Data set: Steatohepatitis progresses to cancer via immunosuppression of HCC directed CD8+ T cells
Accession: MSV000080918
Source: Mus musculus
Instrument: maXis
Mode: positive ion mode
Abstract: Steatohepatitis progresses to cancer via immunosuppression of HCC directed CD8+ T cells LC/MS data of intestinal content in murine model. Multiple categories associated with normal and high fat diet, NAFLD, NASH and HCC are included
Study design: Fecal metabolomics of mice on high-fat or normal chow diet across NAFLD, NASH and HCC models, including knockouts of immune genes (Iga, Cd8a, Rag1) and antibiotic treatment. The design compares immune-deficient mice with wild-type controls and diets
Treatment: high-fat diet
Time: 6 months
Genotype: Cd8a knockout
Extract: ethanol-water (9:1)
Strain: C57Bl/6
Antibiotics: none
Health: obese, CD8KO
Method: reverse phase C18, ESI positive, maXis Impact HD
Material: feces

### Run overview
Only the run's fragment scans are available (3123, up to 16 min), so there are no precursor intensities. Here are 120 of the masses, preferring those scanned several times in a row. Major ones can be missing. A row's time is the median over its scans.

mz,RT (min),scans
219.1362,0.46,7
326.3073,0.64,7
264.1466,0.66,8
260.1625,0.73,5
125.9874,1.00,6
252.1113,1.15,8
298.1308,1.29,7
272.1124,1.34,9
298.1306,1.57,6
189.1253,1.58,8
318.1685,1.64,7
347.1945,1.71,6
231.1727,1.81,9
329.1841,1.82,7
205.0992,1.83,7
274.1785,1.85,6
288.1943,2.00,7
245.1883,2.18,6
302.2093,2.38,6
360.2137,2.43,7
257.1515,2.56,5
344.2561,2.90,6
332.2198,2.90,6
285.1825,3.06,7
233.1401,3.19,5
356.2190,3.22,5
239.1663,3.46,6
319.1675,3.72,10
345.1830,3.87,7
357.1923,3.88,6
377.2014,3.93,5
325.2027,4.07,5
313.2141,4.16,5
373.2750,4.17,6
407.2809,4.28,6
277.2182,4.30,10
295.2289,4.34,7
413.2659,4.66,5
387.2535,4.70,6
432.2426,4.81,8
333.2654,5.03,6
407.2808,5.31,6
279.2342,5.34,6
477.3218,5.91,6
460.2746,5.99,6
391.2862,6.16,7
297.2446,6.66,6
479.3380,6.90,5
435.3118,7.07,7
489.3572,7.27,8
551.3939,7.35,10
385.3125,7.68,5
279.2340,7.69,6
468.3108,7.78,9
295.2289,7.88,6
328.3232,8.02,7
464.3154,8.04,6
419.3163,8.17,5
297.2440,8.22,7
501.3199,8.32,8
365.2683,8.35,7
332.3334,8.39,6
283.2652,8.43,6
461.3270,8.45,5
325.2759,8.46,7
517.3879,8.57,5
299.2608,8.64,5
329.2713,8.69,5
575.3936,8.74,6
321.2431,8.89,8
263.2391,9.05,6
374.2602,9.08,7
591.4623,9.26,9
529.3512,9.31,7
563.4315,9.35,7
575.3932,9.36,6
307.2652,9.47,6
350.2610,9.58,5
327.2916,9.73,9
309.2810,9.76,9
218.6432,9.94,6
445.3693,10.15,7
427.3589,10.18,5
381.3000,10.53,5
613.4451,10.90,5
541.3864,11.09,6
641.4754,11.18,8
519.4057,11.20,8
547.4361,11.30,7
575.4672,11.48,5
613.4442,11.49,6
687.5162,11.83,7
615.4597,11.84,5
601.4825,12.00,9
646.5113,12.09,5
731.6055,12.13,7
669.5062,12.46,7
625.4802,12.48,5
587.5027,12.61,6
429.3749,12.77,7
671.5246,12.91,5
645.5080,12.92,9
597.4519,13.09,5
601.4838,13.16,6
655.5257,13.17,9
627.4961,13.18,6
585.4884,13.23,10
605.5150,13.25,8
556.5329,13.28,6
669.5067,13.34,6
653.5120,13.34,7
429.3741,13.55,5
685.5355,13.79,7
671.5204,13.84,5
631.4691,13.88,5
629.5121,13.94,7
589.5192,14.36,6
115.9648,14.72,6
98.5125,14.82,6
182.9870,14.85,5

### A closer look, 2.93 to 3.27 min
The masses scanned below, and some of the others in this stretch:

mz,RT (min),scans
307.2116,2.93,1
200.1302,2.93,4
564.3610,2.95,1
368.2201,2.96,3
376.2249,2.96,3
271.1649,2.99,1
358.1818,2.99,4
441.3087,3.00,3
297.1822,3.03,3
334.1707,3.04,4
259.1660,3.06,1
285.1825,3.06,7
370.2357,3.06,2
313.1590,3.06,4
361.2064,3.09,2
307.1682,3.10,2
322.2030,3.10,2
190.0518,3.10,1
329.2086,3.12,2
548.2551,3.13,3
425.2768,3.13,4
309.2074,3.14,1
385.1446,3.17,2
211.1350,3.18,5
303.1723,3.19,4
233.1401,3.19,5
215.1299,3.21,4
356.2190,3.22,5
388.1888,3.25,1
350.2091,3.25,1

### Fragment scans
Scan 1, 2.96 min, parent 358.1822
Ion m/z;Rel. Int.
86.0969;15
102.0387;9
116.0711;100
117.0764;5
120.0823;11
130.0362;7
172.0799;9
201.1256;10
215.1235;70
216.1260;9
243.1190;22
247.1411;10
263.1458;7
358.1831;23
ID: Likely formula C16H27N3O4S ([M+H]+, ion C16H28N3O4S+). (p = 0.83). Class: Carboxylic acids and derivatives.
Peak assignments: 358.1831 C16H28N3O4S+ precursor; 263.1458 C11H23N2O3S+ (loss of C5H5NO); 243.1190 C11H19N2O2S+; 215.1235 C10H19N2OS+; 201.1256 C9H17N2O3+; 172.0799 C8H14NOS+; 120.0823 C8H10N+; 116.0711 C5H10NO2+; 102.0387 C4H8NS+; 86.0969 C5H12N+

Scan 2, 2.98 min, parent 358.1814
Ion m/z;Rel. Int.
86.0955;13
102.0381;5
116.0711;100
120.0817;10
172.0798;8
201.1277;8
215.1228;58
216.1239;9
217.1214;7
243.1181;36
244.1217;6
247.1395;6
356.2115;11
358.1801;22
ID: Likely formula C16H27N3O4S ([M+H]+, ion C16H28N3O4S+). (p = 0.83). Class: Carboxylic acids and derivatives.
Peak assignments: 358.1801 C16H28N3O4S+ precursor; 247.1395 C12H23O3S+; 243.1181 C11H19N2O2S+; 215.1228 C10H19N2OS+; 201.1277 C14H17O+; 172.0798 C8H14NOS+; 120.0817 C8H10N+; 116.0711 C5H10NO2+; 102.0381 C4H8NS+; 86.0955 C5H12N+

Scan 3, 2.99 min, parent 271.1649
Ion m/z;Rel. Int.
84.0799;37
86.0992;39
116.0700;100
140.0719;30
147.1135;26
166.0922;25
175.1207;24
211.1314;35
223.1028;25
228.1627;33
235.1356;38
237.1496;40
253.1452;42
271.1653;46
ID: Fragments with one fitting formula: 116.0700 C5H10NO2+, 84.0799 C5H10N+.

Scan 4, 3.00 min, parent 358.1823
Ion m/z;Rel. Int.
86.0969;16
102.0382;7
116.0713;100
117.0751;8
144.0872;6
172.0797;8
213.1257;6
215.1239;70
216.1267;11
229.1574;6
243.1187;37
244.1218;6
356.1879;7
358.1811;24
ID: Likely formula C16H27N3O4S ([M+H]+, ion C16H28N3O4S+). (p = 0.83). Class: Carboxylic acids and derivatives.
Peak assignments: 358.1811 C16H28N3O4S+ precursor; 243.1187 C11H19N2O2S+; 229.1574 C11H21N2O3+; 215.1239 C10H19N2OS+; 213.1257 C10H17N2O3+; 172.0797 C8H14NOS+; 116.0713 C5H10NO2+; 102.0382 C4H8NS+; 86.0969 C5H12N+

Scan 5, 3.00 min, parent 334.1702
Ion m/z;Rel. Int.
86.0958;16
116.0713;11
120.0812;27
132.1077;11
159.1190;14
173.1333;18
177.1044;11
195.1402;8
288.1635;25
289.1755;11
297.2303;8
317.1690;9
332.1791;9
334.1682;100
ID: Likely formula C15H27NO5S ([M+H]+, ion C15H28NO5S+). (p = 0.84). Class: Carboxylic acids and derivatives. A better scan would help confirm this.
Candidates for C15H27NO5S [M+H]+, with the chance of each: CSCCC(NC(=O)CCCCCCCCC(=O)O)C(=O)O (in silico) 0.13; other 0.87
Peak assignments: 334.1682 C15H28NO5S+ precursor; 288.1635 C14H26NO3S+ (loss of CH2O2); 195.1402 C12H19O2+; 173.1333 C13H17+; 159.1190 C12H15+; 120.0812 C8H10N+; 116.0713 C5H10NO2+; 86.0958 C5H12N+

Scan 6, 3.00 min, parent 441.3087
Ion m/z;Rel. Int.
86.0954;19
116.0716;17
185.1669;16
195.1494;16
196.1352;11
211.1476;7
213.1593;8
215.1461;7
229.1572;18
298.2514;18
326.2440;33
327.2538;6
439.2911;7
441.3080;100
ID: Likely formula C22H40N4O5 ([M+H]+, ion C22H41N4O5+). (p = 0.90).
Peak assignments: 441.3080 C22H41N4O5+ precursor; 326.2440 C17H32N3O3+; 298.2514 C16H32N3O2+; 229.1572 C11H21N2O3+; 215.1461 C15H19O+; 213.1593 C11H21N2O2+; 211.1476 C16H19+; 196.1352 C11H18NO2+; 195.1494 C11H19N2O+; 185.1669 C10H21N2O+; 116.0716 C5H10NO2+; 86.0954 C5H12N+

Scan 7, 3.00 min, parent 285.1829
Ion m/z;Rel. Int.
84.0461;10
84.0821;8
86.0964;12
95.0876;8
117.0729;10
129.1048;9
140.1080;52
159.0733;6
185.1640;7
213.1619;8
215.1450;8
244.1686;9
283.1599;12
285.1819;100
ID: Likely formula C14H24N2O4 ([M+H]+, ion C14H25N2O4+). (p = 0.73).
Peak assignments: 285.1819 C14H25N2O4+ precursor; 213.1619 C11H21N2O2+ (loss of C3H4O2); 185.1640 C10H21N2O+; 140.1080 C8H14NO+; 95.0876 C7H11+; 86.0964 C5H12N+; 84.0821 C5H10N+; 84.0461 C4H6NO+

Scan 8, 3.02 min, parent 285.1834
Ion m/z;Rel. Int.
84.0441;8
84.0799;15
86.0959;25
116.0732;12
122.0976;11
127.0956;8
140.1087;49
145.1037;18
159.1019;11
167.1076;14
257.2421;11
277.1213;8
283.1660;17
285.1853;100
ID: Ion formula probably C14H25N2O4+. A better scan would help confirm this. (p = 0.71).
Peak assignments: 285.1853 C14H25N2O4+ precursor; 167.1076 C10H15O2+; 159.1019 C8H15O3+; 140.1087 C8H14NO+; 122.0976 C8H12N+; 86.0959 C5H12N+; 84.0799 C5H10N+; 84.0441 C4H6NO+

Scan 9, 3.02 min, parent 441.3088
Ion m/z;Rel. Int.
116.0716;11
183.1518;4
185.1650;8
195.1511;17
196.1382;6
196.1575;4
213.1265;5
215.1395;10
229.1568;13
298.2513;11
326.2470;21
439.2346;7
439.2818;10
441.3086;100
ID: Likely formula C22H40N4O5 ([M+H]+, ion C22H41N4O5+). (p = 0.89).
Peak assignments: 441.3086 C22H41N4O5+ precursor; 326.2470 C17H32N3O3+; 298.2513 C16H32N3O2+; 229.1568 C11H21N2O3+; 215.1395 C10H19N2O3+; 195.1511 C11H19N2O+; 185.1650 C10H21N2O+; 183.1518 C10H19N2O+; 116.0716 C5H10NO2+

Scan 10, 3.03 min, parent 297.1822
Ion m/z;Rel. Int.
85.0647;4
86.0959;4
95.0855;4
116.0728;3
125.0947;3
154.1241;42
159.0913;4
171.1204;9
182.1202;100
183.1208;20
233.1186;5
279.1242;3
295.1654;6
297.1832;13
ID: Likely formula C15H24N2O4 ([M+H]+, ion C15H25N2O4+). (p = 0.71).
Peak assignments: 297.1832 C15H25N2O4+ precursor; 233.1186 C14H17O3+; 182.1202 C10H16NO2+; 154.1241 C9H16NO+; 86.0959 C5H12N+

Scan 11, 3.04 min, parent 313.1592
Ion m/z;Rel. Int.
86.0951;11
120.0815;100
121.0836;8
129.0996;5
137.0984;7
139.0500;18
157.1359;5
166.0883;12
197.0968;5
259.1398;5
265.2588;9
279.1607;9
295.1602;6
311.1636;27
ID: Likely formula C18H20N2O3 ([M+H]+, ion C18H21N2O3+). A better scan would help confirm this. (p = 0.80).
Candidates for C18H20N2O3 [M+H]+, with the chance of each: Phe-Phe, NC(Cc1ccccc1)C(=O)NC(Cc1ccccc1)C(=O)O 0.25; other 0.75
Peak assignments: 197.0968 C14H13O+; 166.0883 C9H12NO2+; 139.0500 C6H7N2O2+; 137.0984 C9H13O+; 120.0815 C8H10N+

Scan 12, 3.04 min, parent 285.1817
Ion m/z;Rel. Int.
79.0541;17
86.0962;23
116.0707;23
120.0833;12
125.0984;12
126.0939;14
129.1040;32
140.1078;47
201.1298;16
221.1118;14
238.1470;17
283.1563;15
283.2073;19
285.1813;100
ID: Ion formula probably C14H25N2O4+.

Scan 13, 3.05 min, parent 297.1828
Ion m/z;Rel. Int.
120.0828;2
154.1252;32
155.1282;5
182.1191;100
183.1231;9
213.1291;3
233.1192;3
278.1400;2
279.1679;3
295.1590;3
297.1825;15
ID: Likely formula C15H24N2O4 ([M+H]+, ion C15H25N2O4+). (p = 0.72).
Peak assignments: 297.1825 C15H25N2O4+ precursor; 182.1191 C10H16NO2+

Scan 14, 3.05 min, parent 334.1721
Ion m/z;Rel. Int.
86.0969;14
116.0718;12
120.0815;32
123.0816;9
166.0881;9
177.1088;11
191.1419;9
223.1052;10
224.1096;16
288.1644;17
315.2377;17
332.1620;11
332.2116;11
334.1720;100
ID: Likely formula C15H27NO5S ([M+H]+, ion C15H28NO5S+). (p = 0.80). Class: Carboxylic acids and derivatives. A better scan would help confirm this.
Candidates for C15H27NO5S [M+H]+, with the chance of each: CSCCC(NC(=O)CCCCCCCCC(=O)O)C(=O)O (in silico) 0.12; other 0.88
Peak assignments: 334.1720 C15H28NO5S+ precursor; 288.1644 C14H26NO3S+ (loss of CH2O2); 166.0881 C9H12NO2+; 123.0816 C8H11O+; 120.0815 C8H10N+; 116.0718 C5H10NO2+; 86.0969 C5H12N+

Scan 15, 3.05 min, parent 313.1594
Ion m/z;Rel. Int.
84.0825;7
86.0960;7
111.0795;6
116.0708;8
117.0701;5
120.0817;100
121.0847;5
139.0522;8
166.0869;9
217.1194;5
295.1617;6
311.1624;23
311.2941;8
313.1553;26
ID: Tentative formulas, best first: C15H25N2O3S+ 0.11. Fragments with one fitting formula: 120.0817 C8H10N+, 116.0708 C5H10NO2+, 86.0960 C5H12N+, 84.0825 C5H10N+.

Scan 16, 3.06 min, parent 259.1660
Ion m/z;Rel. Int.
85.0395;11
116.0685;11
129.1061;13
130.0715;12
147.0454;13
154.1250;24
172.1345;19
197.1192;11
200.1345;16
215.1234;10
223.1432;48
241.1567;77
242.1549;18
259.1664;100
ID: Likely formula C12H22N2O4 ([M+H]+, ion C12H23N2O4+). A better scan would help confirm this. (p = 0.73).
Peak assignments: 259.1664 C12H23N2O4+ precursor; 241.1567 C12H21N2O3+ (loss of H2O); 223.1432 C12H19N2O2+ (loss of 2 H2O); 197.1192 C11H17O3+ (loss of CH6N2O); 172.1345 C9H18NO2+ (loss of C3H5NO2); 154.1250 C9H16NO+; 85.0395 C3H5N2O+

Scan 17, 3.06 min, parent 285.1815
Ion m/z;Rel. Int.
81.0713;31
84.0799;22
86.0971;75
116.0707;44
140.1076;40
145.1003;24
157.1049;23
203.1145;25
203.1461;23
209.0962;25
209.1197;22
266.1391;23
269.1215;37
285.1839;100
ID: Ion formula probably C14H25N2O4+. A better scan would help confirm this.

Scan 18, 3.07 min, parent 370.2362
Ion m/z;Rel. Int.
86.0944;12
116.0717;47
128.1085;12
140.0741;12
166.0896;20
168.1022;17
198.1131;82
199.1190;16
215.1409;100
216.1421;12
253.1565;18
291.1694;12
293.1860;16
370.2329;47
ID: Fragments with one fitting formula: 116.0717 C5H10NO2+.

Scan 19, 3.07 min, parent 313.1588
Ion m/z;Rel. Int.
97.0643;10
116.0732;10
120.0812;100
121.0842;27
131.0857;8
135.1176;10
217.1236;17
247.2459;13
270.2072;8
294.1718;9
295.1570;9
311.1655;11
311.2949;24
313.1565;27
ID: Likely formula C18H20N2O3 ([M+H]+, ion C18H21N2O3+). A better scan would help confirm this. (p = 0.71).
Candidates for C18H20N2O3 [M+H]+, with the chance of each: Phe-Phe, NC(Cc1ccccc1)C(=O)NC(Cc1ccccc1)C(=O)O 0.22; other 0.78
Peak assignments: 313.1565 C18H21N2O3+ precursor; 217.1236 C14H17O2+ (loss of C4H4N2O); 135.1176 C10H15+; 131.0857 C10H11+; 120.0812 C8H10N+; 97.0643 C6H9O+

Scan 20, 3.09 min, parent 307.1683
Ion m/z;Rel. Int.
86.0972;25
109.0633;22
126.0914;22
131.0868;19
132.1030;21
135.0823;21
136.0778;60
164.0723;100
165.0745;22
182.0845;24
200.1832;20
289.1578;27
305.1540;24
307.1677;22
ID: Ion formula probably C16H23N2O4+. A better scan would help confirm this. (p = 0.75).
Peak assignments: 307.1677 C16H23N2O4+ precursor; 289.1578 C16H21N2O3+ (loss of H2O); 164.0723 C9H10NO2+; 136.0778 C8H10NO+; 135.0823 C9H11O+; 132.1030 C6H14NO2+; 131.0868 C10H11+; 126.0914 C7H12NO+; 86.0972 C5H12N+

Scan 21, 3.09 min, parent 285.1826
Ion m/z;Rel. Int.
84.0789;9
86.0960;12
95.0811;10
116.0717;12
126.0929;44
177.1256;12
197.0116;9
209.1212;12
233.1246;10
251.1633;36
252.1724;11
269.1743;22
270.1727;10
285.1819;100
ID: Ion formula probably C14H25N2O4+. A better scan would help confirm this.

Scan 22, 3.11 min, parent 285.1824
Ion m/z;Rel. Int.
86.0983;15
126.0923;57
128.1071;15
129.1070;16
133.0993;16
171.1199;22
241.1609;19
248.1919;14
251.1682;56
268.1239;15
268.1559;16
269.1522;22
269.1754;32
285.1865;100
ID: Mass differences fit NH3 to 268.1559. Fragments with one fitting formula: 86.0983 C5H12N+.

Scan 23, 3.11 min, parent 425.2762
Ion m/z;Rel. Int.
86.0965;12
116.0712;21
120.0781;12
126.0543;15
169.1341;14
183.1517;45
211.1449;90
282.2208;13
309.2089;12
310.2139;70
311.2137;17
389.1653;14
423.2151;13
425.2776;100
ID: Ion formula probably C21H37N4O5+. A better scan would help confirm this. (p = 0.68).
Peak assignments: 425.2776 C21H37N4O5+ precursor; 311.2137 C20H27N2O+; 310.2139 C16H28N3O3+; 211.1449 C11H19N2O2+; 183.1517 C10H19N2O+; 169.1341 C9H17N2O+; 120.0781 C3H10N3O2+; 116.0712 C5H10NO2+; 86.0965 C5H12N+

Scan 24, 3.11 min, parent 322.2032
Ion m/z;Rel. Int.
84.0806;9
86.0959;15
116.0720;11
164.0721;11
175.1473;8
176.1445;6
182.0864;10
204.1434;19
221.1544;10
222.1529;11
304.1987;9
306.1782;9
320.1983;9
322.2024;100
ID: Ion formula probably C18H28NO4+. A better scan would help confirm this.

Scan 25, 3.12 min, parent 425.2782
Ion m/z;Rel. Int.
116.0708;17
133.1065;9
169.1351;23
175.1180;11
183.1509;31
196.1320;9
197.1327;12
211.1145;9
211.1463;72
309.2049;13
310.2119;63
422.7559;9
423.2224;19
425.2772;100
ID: Ion formula probably C21H37N4O5+. (p = 0.58).
Peak assignments: 425.2772 C21H37N4O5+ precursor; 310.2119 C16H28N3O3+; 309.2049 C18H29O4+; 211.1463 C11H19N2O2+; 211.1145 C15H15O+; 197.1327 C15H17+; 196.1320 C6H18N3O4+; 183.1509 C10H19N2O+; 169.1351 C9H17N2O+; 116.0708 C5H10NO2+

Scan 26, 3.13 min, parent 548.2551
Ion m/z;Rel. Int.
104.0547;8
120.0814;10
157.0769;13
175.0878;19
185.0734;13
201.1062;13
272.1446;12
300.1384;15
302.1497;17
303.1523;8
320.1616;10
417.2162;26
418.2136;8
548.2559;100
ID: Fragments with one fitting formula: 120.0814 C8H10N+.

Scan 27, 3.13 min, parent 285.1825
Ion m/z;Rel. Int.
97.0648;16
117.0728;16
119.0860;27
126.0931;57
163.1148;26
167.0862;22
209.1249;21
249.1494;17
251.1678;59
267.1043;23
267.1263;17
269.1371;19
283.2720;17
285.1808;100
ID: Ion formula probably C14H25N2O4+. A better scan would help confirm this.

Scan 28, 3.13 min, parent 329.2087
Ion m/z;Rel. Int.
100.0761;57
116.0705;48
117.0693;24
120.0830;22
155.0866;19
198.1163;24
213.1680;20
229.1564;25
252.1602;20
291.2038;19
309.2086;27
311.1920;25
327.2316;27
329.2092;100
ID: Fragments with one fitting formula: 155.0866 C12H11+, 116.0705 C5H10NO2+.

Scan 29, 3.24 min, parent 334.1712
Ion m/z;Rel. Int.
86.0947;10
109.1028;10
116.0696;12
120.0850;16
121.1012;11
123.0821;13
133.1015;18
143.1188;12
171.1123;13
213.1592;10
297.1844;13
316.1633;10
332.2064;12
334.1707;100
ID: Ion formula probably C15H28NO5S+. A better scan would help confirm this.

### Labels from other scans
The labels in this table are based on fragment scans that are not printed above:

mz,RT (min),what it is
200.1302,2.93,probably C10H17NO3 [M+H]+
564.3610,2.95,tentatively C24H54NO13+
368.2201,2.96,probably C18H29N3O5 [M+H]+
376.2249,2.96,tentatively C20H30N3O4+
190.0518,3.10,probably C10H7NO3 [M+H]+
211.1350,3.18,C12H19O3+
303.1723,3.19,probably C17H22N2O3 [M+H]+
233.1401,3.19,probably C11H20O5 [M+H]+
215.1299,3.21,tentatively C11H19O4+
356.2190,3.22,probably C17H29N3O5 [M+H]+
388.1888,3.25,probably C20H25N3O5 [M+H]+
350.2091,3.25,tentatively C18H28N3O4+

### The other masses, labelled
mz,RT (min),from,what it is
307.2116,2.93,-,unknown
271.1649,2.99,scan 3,unknown
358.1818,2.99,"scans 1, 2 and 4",probably C16H27N3O4S [M+H]+
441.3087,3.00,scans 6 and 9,probably C22H40N4O5 [M+H]+
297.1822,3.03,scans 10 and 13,probably C15H24N2O4 [M+H]+
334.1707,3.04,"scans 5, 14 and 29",probably C15H27NO5S [M+H]+
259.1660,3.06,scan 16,probably C12H22N2O4 [M+H]+
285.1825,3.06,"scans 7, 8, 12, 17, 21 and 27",probably C14H24N2O4 [M+H]+
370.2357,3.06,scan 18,unknown
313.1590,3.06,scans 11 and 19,probably C18H20N2O3 [M+H]+
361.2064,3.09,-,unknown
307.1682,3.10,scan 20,tentatively C16H23N2O4+
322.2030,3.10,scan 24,tentatively C18H28NO4+
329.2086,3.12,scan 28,unknown
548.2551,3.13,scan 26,unknown
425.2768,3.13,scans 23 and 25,tentatively C21H37N4O5+
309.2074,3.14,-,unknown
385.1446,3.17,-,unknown